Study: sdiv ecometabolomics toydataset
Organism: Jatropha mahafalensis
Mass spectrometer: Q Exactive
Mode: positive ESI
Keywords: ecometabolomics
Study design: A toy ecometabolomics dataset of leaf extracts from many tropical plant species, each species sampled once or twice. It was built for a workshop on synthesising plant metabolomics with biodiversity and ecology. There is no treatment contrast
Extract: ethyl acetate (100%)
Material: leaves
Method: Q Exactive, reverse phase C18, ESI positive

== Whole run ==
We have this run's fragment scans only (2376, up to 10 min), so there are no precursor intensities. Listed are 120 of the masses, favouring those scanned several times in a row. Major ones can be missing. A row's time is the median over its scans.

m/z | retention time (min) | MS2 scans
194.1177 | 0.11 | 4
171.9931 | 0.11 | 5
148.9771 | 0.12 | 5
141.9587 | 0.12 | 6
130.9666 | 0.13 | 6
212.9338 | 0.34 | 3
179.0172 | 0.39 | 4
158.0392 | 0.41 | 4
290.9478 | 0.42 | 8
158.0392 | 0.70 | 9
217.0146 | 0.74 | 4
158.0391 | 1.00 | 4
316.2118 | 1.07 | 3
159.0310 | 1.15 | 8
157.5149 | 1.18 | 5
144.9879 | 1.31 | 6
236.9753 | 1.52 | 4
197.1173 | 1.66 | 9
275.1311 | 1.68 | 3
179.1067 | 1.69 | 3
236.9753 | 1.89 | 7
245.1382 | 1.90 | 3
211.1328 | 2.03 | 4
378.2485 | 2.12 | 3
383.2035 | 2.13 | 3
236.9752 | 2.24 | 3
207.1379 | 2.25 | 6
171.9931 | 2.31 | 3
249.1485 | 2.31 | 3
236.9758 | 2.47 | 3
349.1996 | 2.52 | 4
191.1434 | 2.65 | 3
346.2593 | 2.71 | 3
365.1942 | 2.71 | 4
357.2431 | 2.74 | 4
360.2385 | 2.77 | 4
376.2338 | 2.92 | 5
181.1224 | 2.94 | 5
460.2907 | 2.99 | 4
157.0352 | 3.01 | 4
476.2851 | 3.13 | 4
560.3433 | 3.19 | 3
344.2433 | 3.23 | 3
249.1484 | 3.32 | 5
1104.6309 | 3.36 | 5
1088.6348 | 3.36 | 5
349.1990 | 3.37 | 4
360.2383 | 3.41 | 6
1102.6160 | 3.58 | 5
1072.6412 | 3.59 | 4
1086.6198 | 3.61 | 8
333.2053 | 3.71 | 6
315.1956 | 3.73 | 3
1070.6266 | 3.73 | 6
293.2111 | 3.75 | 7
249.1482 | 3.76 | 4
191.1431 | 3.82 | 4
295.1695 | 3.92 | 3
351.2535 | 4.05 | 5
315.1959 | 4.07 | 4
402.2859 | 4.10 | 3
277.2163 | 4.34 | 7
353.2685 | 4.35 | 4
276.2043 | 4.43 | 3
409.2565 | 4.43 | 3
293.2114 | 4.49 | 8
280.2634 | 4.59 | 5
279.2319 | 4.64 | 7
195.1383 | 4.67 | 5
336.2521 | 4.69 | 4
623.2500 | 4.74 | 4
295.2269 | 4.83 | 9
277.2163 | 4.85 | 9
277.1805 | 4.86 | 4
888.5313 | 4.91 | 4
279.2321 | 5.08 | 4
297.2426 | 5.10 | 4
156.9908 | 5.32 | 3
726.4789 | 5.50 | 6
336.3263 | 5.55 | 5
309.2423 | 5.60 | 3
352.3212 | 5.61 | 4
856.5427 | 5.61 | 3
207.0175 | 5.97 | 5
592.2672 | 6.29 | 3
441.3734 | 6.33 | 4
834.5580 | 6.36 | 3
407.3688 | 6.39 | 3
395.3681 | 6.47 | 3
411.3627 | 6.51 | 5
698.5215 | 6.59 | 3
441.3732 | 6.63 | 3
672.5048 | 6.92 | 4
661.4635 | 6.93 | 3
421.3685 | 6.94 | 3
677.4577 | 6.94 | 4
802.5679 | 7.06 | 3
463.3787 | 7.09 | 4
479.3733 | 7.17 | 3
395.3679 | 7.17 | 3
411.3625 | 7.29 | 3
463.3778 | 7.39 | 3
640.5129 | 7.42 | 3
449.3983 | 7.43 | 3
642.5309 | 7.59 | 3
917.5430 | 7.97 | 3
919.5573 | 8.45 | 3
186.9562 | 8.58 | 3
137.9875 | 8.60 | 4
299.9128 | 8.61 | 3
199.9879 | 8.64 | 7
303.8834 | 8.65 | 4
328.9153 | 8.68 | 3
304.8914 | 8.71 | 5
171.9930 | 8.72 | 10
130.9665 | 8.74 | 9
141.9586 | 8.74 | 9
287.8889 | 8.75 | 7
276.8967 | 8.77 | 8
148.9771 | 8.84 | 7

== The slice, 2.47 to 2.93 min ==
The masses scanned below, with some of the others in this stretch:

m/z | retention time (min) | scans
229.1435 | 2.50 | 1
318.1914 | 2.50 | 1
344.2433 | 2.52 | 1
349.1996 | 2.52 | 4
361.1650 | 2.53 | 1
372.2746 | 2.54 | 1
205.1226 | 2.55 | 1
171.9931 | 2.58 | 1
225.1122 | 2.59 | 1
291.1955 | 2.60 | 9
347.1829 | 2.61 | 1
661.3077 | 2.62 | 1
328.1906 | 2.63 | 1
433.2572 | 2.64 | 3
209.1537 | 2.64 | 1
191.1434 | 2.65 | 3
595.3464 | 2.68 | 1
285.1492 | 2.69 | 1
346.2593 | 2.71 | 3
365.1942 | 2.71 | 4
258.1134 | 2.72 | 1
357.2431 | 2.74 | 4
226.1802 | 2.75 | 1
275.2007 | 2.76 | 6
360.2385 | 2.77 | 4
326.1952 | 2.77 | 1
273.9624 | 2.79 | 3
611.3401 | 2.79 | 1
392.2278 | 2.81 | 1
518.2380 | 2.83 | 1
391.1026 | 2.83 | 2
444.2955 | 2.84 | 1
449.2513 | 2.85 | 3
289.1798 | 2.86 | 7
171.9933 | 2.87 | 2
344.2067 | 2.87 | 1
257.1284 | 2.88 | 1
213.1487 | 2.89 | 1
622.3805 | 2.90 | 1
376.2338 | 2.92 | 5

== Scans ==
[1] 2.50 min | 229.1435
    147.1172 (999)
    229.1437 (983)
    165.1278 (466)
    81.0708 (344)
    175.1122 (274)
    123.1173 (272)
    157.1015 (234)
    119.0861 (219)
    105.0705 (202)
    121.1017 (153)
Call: Lipid FA 12:2;O2 (C12H20O4, [M+H]+), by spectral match. The places of the oxygens and of any double bond are not determined.
Assigned peaks:
81.0708 C6H9+ (C6H12O4 lost)
105.0705 C8H9+
119.0861 C9H11+
123.1173 C9H15+ (C3H6O4 lost)
147.1172 C11H15+
157.1015 C12H13+
165.1278 C11H17O+ (CH2O2 + H2O lost)
175.1122 C12H15O+ (3 H2O lost)
229.1437 C12H21O4+ (precursor)

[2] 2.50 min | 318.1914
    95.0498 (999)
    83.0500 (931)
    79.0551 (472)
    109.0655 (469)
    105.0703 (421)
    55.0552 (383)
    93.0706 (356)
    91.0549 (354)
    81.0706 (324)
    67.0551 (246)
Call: Composition C15H28NO6+; not identified further. This ion alone may not settle the call. Estimated probability 0.98.
Assigned peaks:
55.0552 C4H7+
67.0551 C5H7+
79.0551 C6H7+
81.0706 C6H9+
83.0500 C5H7O+
91.0549 C7H7+
93.0706 C7H9+
95.0498 C6H7O+
105.0703 C8H9+
109.0655 C7H9O+

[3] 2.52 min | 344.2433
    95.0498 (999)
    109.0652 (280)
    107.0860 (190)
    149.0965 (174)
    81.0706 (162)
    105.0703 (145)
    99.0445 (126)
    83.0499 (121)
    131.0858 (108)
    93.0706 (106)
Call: Ion C18H34NO5+, likely [M+NH4]+ of C18H30O5; structure open. Estimated probability 0.98.
Assigned peaks:
81.0706 C6H9+
83.0499 C5H7O+
93.0706 C7H9+
95.0498 C6H7O+
99.0445 C5H7O2+
105.0703 C8H9+
107.0860 C8H11+
109.0652 C7H9O+
131.0858 C10H11+
149.0965 C10H13O+

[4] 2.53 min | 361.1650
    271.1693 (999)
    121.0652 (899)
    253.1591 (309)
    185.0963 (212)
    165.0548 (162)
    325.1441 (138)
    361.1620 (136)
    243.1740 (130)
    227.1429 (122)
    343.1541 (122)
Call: Ion C20H25O6+, likely [M+H]+ of C20H24O6; structure open. Estimated probability 0.87.
Assigned peaks:
121.0652 C8H9O+
165.0548 C9H9O3+ (C11H16O3 lost)
185.0963 C13H13O+ (C7H12O5 lost)
227.1429 C16H19O+ (C4H6O5 lost)
243.1740 C17H23O+ (C3H2O5 lost)
253.1591 C18H21O+ (C2H4O5 lost)
271.1693 C18H23O2+ (C2H2O4 lost)
325.1441 C20H21O4+ (2 H2O lost)
343.1541 C20H23O5+ (H2O lost)
361.1620 C20H25O6+ (precursor)

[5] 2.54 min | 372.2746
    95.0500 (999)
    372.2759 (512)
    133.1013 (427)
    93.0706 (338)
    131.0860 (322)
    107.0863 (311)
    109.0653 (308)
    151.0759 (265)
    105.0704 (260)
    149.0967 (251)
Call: Composition C20H38NO5+; not identified further. Estimated probability 1.00.
Assigned peaks:
93.0706 C7H9+
95.0500 C6H7O+
105.0704 C8H9+
107.0863 C8H11+
109.0653 C7H9O+
131.0860 C10H11+
149.0967 C10H13O+
151.0759 C9H11O2+
372.2759 C20H38NO5+ (precursor)

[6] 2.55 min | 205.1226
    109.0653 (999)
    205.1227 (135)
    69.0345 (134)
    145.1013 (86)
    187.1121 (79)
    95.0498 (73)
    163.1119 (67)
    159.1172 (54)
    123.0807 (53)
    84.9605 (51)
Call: Composition C13H17O2+; not identified further. Estimated probability 1.00.
Assigned peaks:
69.0345 C4H5O+ (C9H12O lost)
95.0498 C6H7O+ (C7H10O lost)
109.0653 C7H9O+ (C6H8O lost)
123.0807 C8H11O+ (C5H6O lost)
145.1013 C11H13+ (C2H4O2 lost)
159.1172 C12H15+ (CH2O2 lost)
163.1119 C11H15O+ (C2H2O lost)
187.1121 C13H15O+ (H2O lost)
205.1227 C13H17O2+ (precursor)

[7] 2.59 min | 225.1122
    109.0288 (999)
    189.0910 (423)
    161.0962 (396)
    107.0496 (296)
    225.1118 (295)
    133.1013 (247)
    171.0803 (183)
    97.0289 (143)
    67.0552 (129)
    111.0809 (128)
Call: Ion C12H17O4+, likely [M+H]+ of C12H16O4; structure open. Estimated probability 0.88.
Structure candidates for C12H16O4 [M+H]+, most likely first:
7-(2,5-dioxocyclopent-3-en-1-yl)heptanoic acid, O=C(O)CCCCCCC1C(=O)C=CC1=O, p=20%
not listed, p=80%
Assigned peaks:
67.0552 C5H7+ (C7H10O4 lost)
97.0289 C5H5O2+ (C7H12O2 lost)
107.0496 C7H7O+ (C5H10O3 lost)
109.0288 C6H5O2+ (C6H12O2 lost)
111.0809 C7H11O+ (C5H6O3 lost)
161.0962 C11H13O+ (CH2O2 + H2O lost)
171.0803 C12H11O+ (3 H2O lost)
189.0910 C12H13O2+ (2 H2O lost)
225.1118 C12H17O4+ (precursor)

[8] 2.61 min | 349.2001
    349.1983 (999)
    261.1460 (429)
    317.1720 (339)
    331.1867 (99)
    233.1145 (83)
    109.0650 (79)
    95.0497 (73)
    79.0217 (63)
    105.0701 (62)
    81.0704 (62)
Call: Appears at about the same time as scan 3, and the two masses fit one molecule, C18H30O5, as [M+NH4]+ there and [M+Na]+ here. So this ion is probably C18H30NaO5+.
Assigned peaks:
81.0704 C6H9+
95.0497 C6H7O+
105.0701 C8H9+
109.0650 C7H9O+
233.1145 C12H18NaO3+ (C6H12O2 lost)
261.1460 C14H22NaO3+ (C4H8O2 lost)
317.1720 C17H26NaO4+ (CH4O lost)
349.1983 C18H30NaO5+ (precursor)

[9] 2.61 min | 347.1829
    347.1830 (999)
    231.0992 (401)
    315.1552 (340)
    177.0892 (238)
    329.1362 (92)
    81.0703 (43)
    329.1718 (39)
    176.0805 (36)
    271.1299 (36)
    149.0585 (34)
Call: Ion C18H28NaO5+, likely [M+Na]+ of C18H28O5; structure open. Estimated probability 0.88.
Assigned peaks:
81.0703 C6H9+
149.0585 C7H10NaO2+ (C11H18O3 lost)
177.0892 C9H14NaO2+ (C9H14O3 lost)
231.0992 C12H16NaO3+ (C6H12O2 lost)
347.1830 C18H28NaO5+ (precursor)

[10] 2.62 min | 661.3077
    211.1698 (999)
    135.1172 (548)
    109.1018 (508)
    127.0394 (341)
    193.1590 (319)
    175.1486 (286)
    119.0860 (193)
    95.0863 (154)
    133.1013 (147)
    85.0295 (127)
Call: Ion C31H49O15+, likely [M+H]+ of C31H48O15; structure open. Estimated probability 0.80.
Assigned peaks:
85.0295 C4H5O2+
95.0863 C7H11+
109.1018 C8H13+
119.0860 C9H11+
127.0394 C6H7O3+
135.1172 C10H15+
175.1486 C13H19+
193.1590 C13H21O+
211.1698 C13H23O2+

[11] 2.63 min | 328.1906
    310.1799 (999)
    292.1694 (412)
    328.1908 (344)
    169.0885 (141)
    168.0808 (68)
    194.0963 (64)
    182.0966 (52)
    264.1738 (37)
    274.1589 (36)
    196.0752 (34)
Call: Composition C20H26NO3+; not identified further. Estimated probability 0.91.
Assigned peaks:
168.0808 C12H10N+ (C8H16O3 lost)
169.0885 C12H11N+•
182.0966 C13H12N+ (C7H14O3 lost)
194.0963 C14H12N+ (C6H14O3 lost)
292.1694 C20H22NO+ (2 H2O lost)
310.1799 C20H24NO2+ (H2O lost)
328.1908 C20H26NO3+ (precursor)

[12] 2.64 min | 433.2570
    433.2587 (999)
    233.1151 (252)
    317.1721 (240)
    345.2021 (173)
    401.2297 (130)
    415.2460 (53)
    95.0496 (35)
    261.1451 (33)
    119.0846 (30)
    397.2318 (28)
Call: Ion C23H38NaO6+, likely [M+Na]+ of C23H38O6; structure open. Estimated probability 0.93.
Structure candidates for C23H38O6 [M+Na]+, most likely first:
ornoprostil, CCCCC(C)CC(O)C=CC1C(O)CC(=O)C1CC(=O)CCCCC(=O)OC, p=25%
CCCCC(C)(OC)C(O)C=CC1C(O)CC(=O)C1CC=CCCCC(=O)OC, p=7%
not listed, p=68%
Assigned peaks:
95.0496 C6H7O+
233.1151 C12H18NaO3+
317.1721 C17H26NaO4+ (C6H12O2 lost)
401.2297 C22H34NaO5+ (CH4O lost)
415.2460 C23H36NaO5+ (H2O lost)
433.2587 C23H38NaO6+ (precursor)

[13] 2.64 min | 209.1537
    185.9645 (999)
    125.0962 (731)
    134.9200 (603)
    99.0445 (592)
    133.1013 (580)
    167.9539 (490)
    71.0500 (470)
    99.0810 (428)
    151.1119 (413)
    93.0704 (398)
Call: Composition C13H21O2+; not identified further. May be an in-source fragment. Estimated probability 1.00.
Assigned peaks:
71.0500 C4H7O+ (C9H14O lost)
93.0704 C7H9+ (C6H12O2 lost)
99.0445 C5H7O2+ (C8H14 lost)
99.0810 C6H11O+ (C7H10O lost)
125.0962 C8H13O+ (C5H8O lost)
151.1119 C10H15O+ (C3H6O lost)

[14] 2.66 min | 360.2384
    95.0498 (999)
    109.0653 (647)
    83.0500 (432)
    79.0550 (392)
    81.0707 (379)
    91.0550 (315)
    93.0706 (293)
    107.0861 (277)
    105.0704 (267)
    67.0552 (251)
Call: Ion C18H34NO6+, likely [M+NH4]+ of C18H30O6; structure open. Estimated probability 0.98.
Assigned peaks:
67.0552 C5H7+
79.0550 C6H7+
81.0707 C6H9+
83.0500 C5H7O+
91.0550 C7H7+
93.0706 C7H9+
95.0498 C6H7O+
105.0704 C8H9+
107.0861 C8H11+
109.0653 C7H9O+

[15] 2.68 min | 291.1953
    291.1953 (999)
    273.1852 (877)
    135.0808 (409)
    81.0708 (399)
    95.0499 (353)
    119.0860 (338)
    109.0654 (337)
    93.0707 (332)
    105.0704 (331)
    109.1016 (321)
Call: Composition C18H27O3+; not identified further. Estimated probability 1.00.
Assigned peaks:
81.0708 C6H9+
93.0707 C7H9+ (C11H18O3 lost)
95.0499 C6H7O+ (C12H20O2 lost)
105.0704 C8H9+ (C10H18O3 lost)
109.0654 C7H9O+ (C11H18O2 lost)
109.1016 C8H13+ (C10H14O3 lost)
119.0860 C9H11+ (C9H16O3 lost)
135.0808 C9H11O+ (C9H16O2 lost)
273.1852 C18H25O2+ (H2O lost)
291.1953 C18H27O3+ (precursor)

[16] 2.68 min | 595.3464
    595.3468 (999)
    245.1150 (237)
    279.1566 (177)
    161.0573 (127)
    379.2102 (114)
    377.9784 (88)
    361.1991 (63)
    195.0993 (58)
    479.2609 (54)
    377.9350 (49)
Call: Candidate ion formulas, none certain: C30H52NaO10+, score 0.15.

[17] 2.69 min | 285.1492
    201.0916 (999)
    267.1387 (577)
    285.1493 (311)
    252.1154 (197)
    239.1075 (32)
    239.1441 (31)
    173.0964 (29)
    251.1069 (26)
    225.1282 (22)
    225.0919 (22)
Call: Composition C18H21O3+; not identified further. Estimated probability 1.00.
Assigned peaks:
201.0916 C13H13O2+ (C5H8O lost)
252.1154 C17H16O2+•
267.1387 C18H19O2+ (H2O lost)
285.1493 C18H21O3+ (precursor)

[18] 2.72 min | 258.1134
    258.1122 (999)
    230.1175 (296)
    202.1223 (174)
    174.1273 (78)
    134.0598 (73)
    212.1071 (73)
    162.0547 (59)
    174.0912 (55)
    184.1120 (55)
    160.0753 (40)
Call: Composition C15H16NO3+; not identified further. Estimated probability 1.00.
Assigned peaks:
134.0598 C8H8NO+ (C7H8O2 lost)
160.0753 C10H10NO+ (C5H6O2 lost)
162.0547 C9H8NO2+ (C6H8O lost)
174.0912 C11H12NO+ (C4H4O2 lost)
184.1120 C13H14N+ (C2H2O3 lost)
212.1071 C14H14NO+ (CH2O2 lost)
230.1175 C14H16NO2+ (CO lost)
258.1122 C15H16NO3+ (precursor)

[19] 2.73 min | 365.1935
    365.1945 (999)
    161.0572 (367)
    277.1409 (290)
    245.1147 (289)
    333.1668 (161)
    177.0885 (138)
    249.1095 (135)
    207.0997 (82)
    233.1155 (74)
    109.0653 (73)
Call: Comes out with scan 14, and the two masses fit one molecule, C18H30O6, as [M+NH4]+ there and [M+Na]+ here. The ion is then C18H30NaO6+.
Assigned peaks:
109.0653 C7H9O+
161.0572 C8H10NaO2+
177.0885 C9H14NaO2+ (C9H16O4 lost)
207.0997 C10H16NaO3+ (C8H14O3 lost)
233.1155 C12H18NaO3+ (C6H12O3 lost)
245.1147 C13H18NaO3+ (C5H12O3 lost)
249.1095 C12H18NaO4+ (C6H12O2 lost)
277.1409 C14H22NaO4+ (C4H8O2 lost)
333.1668 C17H26NaO5+ (CH4O lost)
365.1945 C18H30NaO6+ (precursor)

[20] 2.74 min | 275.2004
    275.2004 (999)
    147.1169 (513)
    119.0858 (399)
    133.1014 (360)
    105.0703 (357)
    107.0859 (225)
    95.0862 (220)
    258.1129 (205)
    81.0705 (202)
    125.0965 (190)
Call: Composition C18H27O2+; not identified further. Estimated probability 1.00. Class: Fatty Acyls.
Assigned peaks:
81.0705 C6H9+ (C12H18O2 lost)
95.0862 C7H11+ (C11H16O2 lost)
105.0703 C8H9+ (C10H18O2 lost)
107.0859 C8H11+ (C10H16O2 lost)
119.0858 C9H11+ (C9H16O2 lost)
125.0965 C8H13O+ (C10H14O lost)
147.1169 C11H15+ (C7H12O2 lost)
275.2004 C18H27O2+ (precursor)

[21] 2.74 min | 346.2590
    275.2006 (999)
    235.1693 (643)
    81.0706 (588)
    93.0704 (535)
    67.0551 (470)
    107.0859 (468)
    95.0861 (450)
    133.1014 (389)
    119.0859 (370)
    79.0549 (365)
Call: A weak lead: FA 18:2;O3, C18H32O5, [M+NH4]+. Estimated probability 0.53.
Assigned peaks:
67.0551 C5H7+
79.0549 C6H7+
81.0706 C6H9+
93.0704 C7H9+
95.0861 C7H11+
107.0859 C8H11+
119.0859 C9H11+
235.1693 C15H23O2+
275.2006 C18H27O2+

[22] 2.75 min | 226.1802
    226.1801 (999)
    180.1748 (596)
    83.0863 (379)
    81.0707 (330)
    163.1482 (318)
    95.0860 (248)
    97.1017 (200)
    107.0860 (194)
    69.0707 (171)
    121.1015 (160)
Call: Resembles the [M+H-H2O]+ spectrum of FA 13:1;O2 (m/z 227.1642); the precursor differs by +HN -O. Ion formula C13H24NO2+. Suggests O replaced by NH (such as acid to amide). The formula is firmer than the structure.
Assigned peaks:
69.0707 C5H9+ (C8H15NO2 lost)
81.0707 C6H9+ (C7H15NO2 lost)
83.0863 C6H11+ (C7H13NO2 lost)
95.0860 C7H11+ (C6H13NO2 lost)
97.1017 C7H13+ (C6H11NO2 lost)
107.0860 C8H11+ (C5H13NO2 lost)
163.1482 C12H19+ (CH5NO2 lost)
180.1748 C12H22N+ (CH2O2 lost)
226.1801 C13H24NO2+ (precursor)

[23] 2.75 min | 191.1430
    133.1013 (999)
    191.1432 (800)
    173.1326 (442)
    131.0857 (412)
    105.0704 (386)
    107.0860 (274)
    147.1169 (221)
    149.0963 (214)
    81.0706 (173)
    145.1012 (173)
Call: Composition C13H19O+; not identified further. Estimated probability 1.00.
Assigned peaks:
81.0706 C6H9+ (C7H10O lost)
105.0704 C8H9+ (C5H10O lost)
107.0860 C8H11+ (C5H8O lost)
131.0857 C10H11+ (C3H8O lost)
145.1012 C11H13+ (C2H6O lost)
147.1169 C11H15+ (C2H4O lost)
149.0963 C10H13O+ (C3H6 lost)
173.1326 C13H17+ (H2O lost)
191.1432 C13H19O+ (precursor)

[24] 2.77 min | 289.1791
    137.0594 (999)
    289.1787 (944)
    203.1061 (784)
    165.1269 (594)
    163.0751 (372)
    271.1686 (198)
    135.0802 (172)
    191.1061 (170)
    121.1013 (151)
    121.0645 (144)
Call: Precursor loses H2O to 271.1686.

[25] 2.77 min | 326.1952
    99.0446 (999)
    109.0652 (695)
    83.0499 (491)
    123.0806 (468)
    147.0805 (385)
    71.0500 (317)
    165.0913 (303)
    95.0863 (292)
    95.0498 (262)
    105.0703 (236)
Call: Ion C17H28NO5+, likely [M+NH4]+ of C17H24O5; structure open. Estimated probability 0.84.
Assigned peaks:
71.0500 C4H7O+
83.0499 C5H7O+
95.0498 C6H7O+
95.0863 C7H11+
99.0446 C5H7O2+
105.0703 C8H9+
109.0652 C7H9O+
123.0806 C8H11O+
147.0805 C10H11O+ (C7H17NO4 lost)
165.0913 C10H13O2+ (C7H15NO3 lost)

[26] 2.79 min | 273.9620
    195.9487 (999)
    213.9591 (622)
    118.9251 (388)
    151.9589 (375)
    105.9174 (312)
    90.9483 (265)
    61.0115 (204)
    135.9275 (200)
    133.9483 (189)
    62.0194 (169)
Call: Reads as inorganic or metal-containing ion. Estimated probability 0.80.

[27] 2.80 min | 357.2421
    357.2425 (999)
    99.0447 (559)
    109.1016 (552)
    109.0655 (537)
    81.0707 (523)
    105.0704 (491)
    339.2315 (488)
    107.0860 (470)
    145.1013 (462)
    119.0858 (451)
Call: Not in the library, but it fragments like Medrysone (CC(=O)C1CCC2C3CC(C)C4=CC(=O)CCC4(C)C3C(O)CC12C) offset by +12.0000 = +C. So [M+H]+ of C23H32O3. The link is tentative.
Assigned peaks:
81.0707 C6H9+
105.0704 C8H9+
107.0860 C8H11+
109.0655 C7H9O+
109.1016 C8H13+
119.0858 C9H11+
145.1013 C11H13+
339.2315 C23H31O2+ (H2O lost)
357.2425 C23H33O3+ (precursor)

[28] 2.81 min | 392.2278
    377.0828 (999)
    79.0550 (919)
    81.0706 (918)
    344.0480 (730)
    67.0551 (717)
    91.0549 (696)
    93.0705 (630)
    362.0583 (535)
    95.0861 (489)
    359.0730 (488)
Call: Ion C18H34NO8+, likely [M+NH4]+ of C18H30O8; structure open. Estimated probability 0.92.
Assigned peaks:
67.0551 C5H7+
79.0550 C6H7+
81.0706 C6H9+
91.0549 C7H7+
93.0705 C7H9+
95.0861 C7H11+

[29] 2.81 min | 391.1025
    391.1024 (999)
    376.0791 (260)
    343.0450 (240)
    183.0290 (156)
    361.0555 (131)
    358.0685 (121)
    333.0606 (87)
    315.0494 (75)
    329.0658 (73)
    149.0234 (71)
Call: Ion C19H19O9+, likely [M+H]+ of C19H18O9; structure open. Estimated probability 0.99.
Assigned peaks:
149.0234 C8H5O3+
183.0290 C8H7O5+
329.0658 C17H13O7+ (C2H6O2 lost)
333.0606 C16H13O8+ (C3H6O lost)
343.0450 C17H11O8+
358.0685 C18H14O8+•
361.0555 C17H13O9+ (C2H6 lost)
376.0791 C18H16O9+•
391.1024 C19H19O9+ (precursor)

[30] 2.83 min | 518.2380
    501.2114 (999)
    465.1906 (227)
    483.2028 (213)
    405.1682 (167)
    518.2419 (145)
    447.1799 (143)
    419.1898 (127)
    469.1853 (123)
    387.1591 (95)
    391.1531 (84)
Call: Ion C27H36NO9+, likely [M+NH4]+ of C27H32O9; structure open. Estimated probability 0.80.
Assigned peaks:
387.1591 C25H23O4+
447.1799 C27H27O6+
465.1906 C27H29O7+ (2 H2O + NH3 lost)
469.1853 C26H29O8+
483.2028 C27H31O8+ (H2O + NH3 lost)
501.2114 C27H33O9+ (NH3 lost)
518.2419 C27H36NO9+ (precursor)

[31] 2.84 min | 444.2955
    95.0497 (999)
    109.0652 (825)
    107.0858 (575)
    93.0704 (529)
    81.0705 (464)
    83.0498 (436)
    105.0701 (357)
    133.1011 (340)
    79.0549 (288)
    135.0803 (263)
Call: Level 3: related to the [M+NH4]+ ion of Bonactin, CCC(O)CC1CCC(C(C)C(=O)OC(C)CC2CCC(C(C)C(=O)O)O2)O1, with +C2H2 (+26.0157 Da). That gives C23H38O7 ([M+NH4]+). The scaffold is a hypothesis.
Assigned peaks:
79.0549 C6H7+
81.0705 C6H9+
83.0498 C5H7O+
93.0704 C7H9+
95.0497 C6H7O+
105.0701 C8H9+
107.0858 C8H11+
109.0652 C7H9O+
135.0803 C9H11O+

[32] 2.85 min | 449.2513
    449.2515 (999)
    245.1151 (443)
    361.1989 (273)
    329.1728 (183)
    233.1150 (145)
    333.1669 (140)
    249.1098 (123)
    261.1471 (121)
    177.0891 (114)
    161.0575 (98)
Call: Comes out with scan 31, and together they fit one molecule, C23H38O7, as [M+NH4]+ there and [M+Na]+ here. The ion is then C23H38NaO7+.
Assigned peaks:
161.0575 C8H10NaO2+
177.0891 C9H14NaO2+
233.1150 C12H18NaO3+
245.1151 C13H18NaO3+
249.1098 C12H18NaO4+
261.1471 C14H22NaO3+ (C9H16O4 lost)
329.1728 C18H26NaO4+ (C5H12O3 lost)
333.1669 C17H26NaO5+ (C6H12O2 lost)
361.1989 C19H30NaO5+ (C4H8O2 lost)
449.2515 C23H38NaO7+ (precursor)

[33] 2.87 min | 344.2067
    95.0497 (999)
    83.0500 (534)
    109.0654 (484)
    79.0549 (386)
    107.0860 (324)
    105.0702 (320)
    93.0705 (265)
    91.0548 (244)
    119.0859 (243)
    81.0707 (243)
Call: Ion C17H30NO6+, likely [M+NH4]+ of C17H26O6; structure open. Estimated probability 0.91.
Assigned peaks:
79.0549 C6H7+
81.0707 C6H9+
83.0500 C5H7O+
91.0548 C7H7+
93.0705 C7H9+
95.0497 C6H7O+
105.0702 C8H9+
107.0860 C8H11+
109.0654 C7H9O+
119.0859 C9H11+

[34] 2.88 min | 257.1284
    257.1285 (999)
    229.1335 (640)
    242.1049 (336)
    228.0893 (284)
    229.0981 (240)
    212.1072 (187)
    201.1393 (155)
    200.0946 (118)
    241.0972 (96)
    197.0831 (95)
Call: Composition C15H17N2O2+; not identified further. Estimated probability 1.00.
Assigned peaks:
200.0946 C12H12N2O+•
201.1393 C13H17N2+ (C2O2 lost)
212.1072 C14H14NO+ (CH3NO lost)
228.0893 C13H12N2O2+•
229.0981 C13H13N2O2+ (C2H4 lost)
229.1335 C14H17N2O+ (CO lost)
241.0972 C14H13N2O2+ (CH4 lost)
242.1049 C14H14N2O2+•
257.1285 C15H17N2O2+ (precursor)

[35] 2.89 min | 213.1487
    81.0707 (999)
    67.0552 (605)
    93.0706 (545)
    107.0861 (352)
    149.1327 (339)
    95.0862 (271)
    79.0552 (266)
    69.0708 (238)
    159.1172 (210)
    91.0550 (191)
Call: Composition C12H21O3+; not identified further. Estimated probability 1.00.
Assigned peaks:
67.0552 C5H7+ (C7H14O3 lost)
69.0708 C5H9+ (C7H12O3 lost)
79.0552 C6H7+ (C6H14O3 lost)
81.0707 C6H9+ (C6H12O3 lost)
91.0550 C7H7+
93.0706 C7H9+ (C5H12O3 lost)
95.0862 C7H11+ (C5H10O3 lost)
107.0861 C8H11+ (C4H10O3 lost)
149.1327 C11H17+ (CH2O2 + H2O lost)
159.1172 C12H15+ (3 H2O lost)

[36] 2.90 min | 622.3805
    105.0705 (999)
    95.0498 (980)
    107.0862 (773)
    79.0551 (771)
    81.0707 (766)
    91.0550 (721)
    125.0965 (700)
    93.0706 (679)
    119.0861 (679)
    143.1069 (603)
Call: Candidate ion formulas, none certain: C30H56NO12+, score 0.51. If C30H56NO12+: fragments: 143.1069 C8H15O2+, 125.0965 C8H13O+, 119.0861 C9H11+, 107.0862 C8H11+, 105.0705 C8H9+, 95.0498 C6H7O+, 93.0706 C7H9+, 91.0550 C7H7+, 81.0707 C6H9+, 79.0551 C6H7+.

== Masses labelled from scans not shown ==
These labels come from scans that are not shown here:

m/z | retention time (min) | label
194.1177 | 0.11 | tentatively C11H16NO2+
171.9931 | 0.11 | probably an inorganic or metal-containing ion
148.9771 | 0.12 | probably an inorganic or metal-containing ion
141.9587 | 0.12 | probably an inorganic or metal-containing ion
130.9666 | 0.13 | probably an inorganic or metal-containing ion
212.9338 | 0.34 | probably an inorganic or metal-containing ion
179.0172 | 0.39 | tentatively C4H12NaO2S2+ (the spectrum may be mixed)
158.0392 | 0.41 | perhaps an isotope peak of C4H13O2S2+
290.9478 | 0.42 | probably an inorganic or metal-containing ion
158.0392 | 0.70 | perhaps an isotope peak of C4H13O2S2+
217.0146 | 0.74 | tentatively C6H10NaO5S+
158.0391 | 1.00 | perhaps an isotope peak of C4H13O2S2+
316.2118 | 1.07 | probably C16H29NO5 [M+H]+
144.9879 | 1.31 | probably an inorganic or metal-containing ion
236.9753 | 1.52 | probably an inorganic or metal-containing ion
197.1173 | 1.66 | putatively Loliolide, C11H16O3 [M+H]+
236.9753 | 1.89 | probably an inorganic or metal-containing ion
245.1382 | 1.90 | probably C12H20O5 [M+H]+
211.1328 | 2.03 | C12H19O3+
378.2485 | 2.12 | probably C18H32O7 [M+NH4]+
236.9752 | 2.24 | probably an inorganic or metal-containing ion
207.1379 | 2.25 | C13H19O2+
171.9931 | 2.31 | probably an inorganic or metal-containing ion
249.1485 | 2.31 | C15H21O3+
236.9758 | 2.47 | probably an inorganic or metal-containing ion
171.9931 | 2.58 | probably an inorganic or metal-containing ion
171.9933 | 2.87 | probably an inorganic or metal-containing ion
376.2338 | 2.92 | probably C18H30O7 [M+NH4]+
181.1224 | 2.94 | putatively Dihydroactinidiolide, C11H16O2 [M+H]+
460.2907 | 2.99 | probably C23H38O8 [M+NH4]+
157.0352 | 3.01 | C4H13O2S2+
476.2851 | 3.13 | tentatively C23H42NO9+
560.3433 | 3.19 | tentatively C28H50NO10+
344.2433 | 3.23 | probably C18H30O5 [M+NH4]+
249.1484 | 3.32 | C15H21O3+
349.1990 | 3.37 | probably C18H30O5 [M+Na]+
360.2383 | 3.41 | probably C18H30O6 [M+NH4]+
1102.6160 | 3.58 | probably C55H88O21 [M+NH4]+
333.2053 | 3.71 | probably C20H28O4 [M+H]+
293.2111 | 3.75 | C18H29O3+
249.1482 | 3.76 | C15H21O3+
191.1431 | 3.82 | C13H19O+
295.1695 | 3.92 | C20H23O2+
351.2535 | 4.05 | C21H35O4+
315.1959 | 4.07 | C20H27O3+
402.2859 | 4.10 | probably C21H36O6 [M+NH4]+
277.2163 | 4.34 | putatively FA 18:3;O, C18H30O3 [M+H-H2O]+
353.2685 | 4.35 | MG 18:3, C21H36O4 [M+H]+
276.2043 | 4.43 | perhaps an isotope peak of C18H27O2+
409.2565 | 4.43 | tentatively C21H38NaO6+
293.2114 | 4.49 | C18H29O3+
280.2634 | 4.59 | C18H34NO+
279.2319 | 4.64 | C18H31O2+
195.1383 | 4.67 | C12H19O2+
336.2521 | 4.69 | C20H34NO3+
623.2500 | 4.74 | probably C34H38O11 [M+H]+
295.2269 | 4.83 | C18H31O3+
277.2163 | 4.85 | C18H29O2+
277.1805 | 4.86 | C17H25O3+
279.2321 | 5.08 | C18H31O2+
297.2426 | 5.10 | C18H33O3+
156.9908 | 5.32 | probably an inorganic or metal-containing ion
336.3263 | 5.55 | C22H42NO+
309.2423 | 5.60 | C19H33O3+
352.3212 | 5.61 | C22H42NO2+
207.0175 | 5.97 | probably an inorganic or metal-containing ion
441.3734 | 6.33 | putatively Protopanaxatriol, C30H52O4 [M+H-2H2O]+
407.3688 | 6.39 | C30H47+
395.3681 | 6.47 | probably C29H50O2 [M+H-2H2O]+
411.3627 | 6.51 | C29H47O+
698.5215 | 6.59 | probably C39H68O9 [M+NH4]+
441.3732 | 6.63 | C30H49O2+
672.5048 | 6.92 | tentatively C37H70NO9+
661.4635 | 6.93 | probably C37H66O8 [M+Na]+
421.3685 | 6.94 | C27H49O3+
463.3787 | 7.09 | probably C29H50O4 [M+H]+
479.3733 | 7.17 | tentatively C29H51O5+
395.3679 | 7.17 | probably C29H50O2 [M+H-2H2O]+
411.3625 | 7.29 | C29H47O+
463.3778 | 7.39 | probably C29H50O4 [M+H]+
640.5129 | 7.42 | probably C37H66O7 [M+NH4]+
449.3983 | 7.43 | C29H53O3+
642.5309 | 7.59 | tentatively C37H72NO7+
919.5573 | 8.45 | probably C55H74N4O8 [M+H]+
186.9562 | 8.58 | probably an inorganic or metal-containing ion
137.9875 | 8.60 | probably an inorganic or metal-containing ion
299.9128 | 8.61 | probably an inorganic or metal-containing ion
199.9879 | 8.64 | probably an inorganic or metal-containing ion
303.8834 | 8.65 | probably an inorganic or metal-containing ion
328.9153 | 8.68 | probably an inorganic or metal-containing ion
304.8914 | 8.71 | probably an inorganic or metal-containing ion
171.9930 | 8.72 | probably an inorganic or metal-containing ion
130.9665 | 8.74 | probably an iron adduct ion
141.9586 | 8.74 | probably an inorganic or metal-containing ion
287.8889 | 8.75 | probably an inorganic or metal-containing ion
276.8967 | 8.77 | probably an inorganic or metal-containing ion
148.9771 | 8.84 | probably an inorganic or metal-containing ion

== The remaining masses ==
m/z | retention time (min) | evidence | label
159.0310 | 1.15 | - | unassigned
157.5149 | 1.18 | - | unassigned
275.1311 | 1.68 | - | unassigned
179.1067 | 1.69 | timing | probably [M+H-H2O]+ of the molecule that gives 197.1173 (putatively Loliolide)
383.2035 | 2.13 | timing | probably [M+Na]+ of the molecule that gives 378.2485 (C18H32O7)
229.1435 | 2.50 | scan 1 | putatively FA 12:2;O2, C12H20O4 [M+H]+
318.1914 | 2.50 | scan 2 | probably C15H28NO6+
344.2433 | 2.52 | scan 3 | probably C18H30O5 [M+NH4]+
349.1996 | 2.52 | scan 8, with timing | probably [M+Na]+ of the molecule that gives 344.2433 (C18H30O5)
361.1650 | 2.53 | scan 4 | probably C20H24O6 [M+H]+
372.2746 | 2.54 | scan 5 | C20H38NO5+
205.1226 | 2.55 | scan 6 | C13H17O2+
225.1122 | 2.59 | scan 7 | probably C12H16O4 [M+H]+
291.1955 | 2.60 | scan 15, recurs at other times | C18H27O3+ (perhaps background, or a peak's tail)
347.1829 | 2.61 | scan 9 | probably C18H28O5 [M+Na]+
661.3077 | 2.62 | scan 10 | probably C31H48O15 [M+H]+
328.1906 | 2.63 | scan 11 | C20H26NO3+
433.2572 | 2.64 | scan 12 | probably C23H38O6 [M+Na]+
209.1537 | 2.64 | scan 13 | C13H21O2+
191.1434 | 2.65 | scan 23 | C13H19O+
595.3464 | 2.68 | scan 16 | unassigned
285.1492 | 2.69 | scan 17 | C18H21O3+
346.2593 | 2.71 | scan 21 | tentatively FA 18:2;O3, C18H32O5 [M+NH4]+
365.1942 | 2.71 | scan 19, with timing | probably [M+Na]+ of the molecule that gives 360.2385 (C18H30O6)
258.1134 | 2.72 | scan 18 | C15H16NO3+
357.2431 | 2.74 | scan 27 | probably C23H32O3 [M+H]+
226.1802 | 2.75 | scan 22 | C13H24NO2+
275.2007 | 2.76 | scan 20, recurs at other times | C18H27O2+ (perhaps background, or a peak's tail)
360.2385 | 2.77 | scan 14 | probably C18H30O6 [M+NH4]+
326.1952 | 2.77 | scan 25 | probably C17H24O5 [M+NH4]+
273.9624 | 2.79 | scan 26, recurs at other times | probably an inorganic or metal-containing ion (perhaps background, or a peak's tail)
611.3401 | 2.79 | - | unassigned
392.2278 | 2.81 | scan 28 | probably C18H30O8 [M+NH4]+
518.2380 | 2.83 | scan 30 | probably C27H32O9 [M+NH4]+
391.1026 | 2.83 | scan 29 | probably C19H18O9 [M+H]+
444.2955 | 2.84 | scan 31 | probably C23H38O7 [M+NH4]+
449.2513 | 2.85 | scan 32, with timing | probably [M+Na]+ of the molecule that gives 444.2955 (C23H38O7)
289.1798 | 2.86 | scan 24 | unassigned
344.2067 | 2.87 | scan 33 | probably C17H26O6 [M+NH4]+
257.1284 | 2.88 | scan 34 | C15H17N2O2+
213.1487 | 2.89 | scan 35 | C12H21O3+
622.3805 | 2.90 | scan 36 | unassigned
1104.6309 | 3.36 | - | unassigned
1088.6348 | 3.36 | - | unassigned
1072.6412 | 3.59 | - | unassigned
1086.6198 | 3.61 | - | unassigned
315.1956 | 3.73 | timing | probably [M+H-H2O]+ of the molecule that gives 333.2053 (C20H28O4)
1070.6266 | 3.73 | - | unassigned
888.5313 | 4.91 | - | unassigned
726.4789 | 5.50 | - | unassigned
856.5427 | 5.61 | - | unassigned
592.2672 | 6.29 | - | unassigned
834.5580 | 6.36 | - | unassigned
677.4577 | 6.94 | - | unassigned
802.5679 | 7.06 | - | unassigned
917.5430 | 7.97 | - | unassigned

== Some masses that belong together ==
- At 1.66 min, 2 masses probably come from one molecule, putatively Loliolide (C11H16O3): 197.1173 [M+H]+ and 179.1067 [M+H-H2O]+.
- At 2.12 min, 2 masses probably come from one molecule, C18H32O7: 378.2485 [M+NH4]+ and 383.2035 [M+Na]+.
- At 2.52 min, 2 masses probably come from one molecule, C18H30O5: 344.2433 [M+NH4]+ and 349.1996 [M+Na]+.
- At 2.77 min, 2 masses probably come from one molecule, C18H30O6: 360.2385 [M+NH4]+ and 365.1942 [M+Na]+.
- At 2.84 min, 2 masses probably come from one molecule, C23H38O7: 444.2955 [M+NH4]+ and 449.2513 [M+Na]+.
- At 3.71 min, 2 masses probably come from one molecule, C20H28O4: 333.2053 [M+H]+ and 315.1956 [M+H-H2O]+.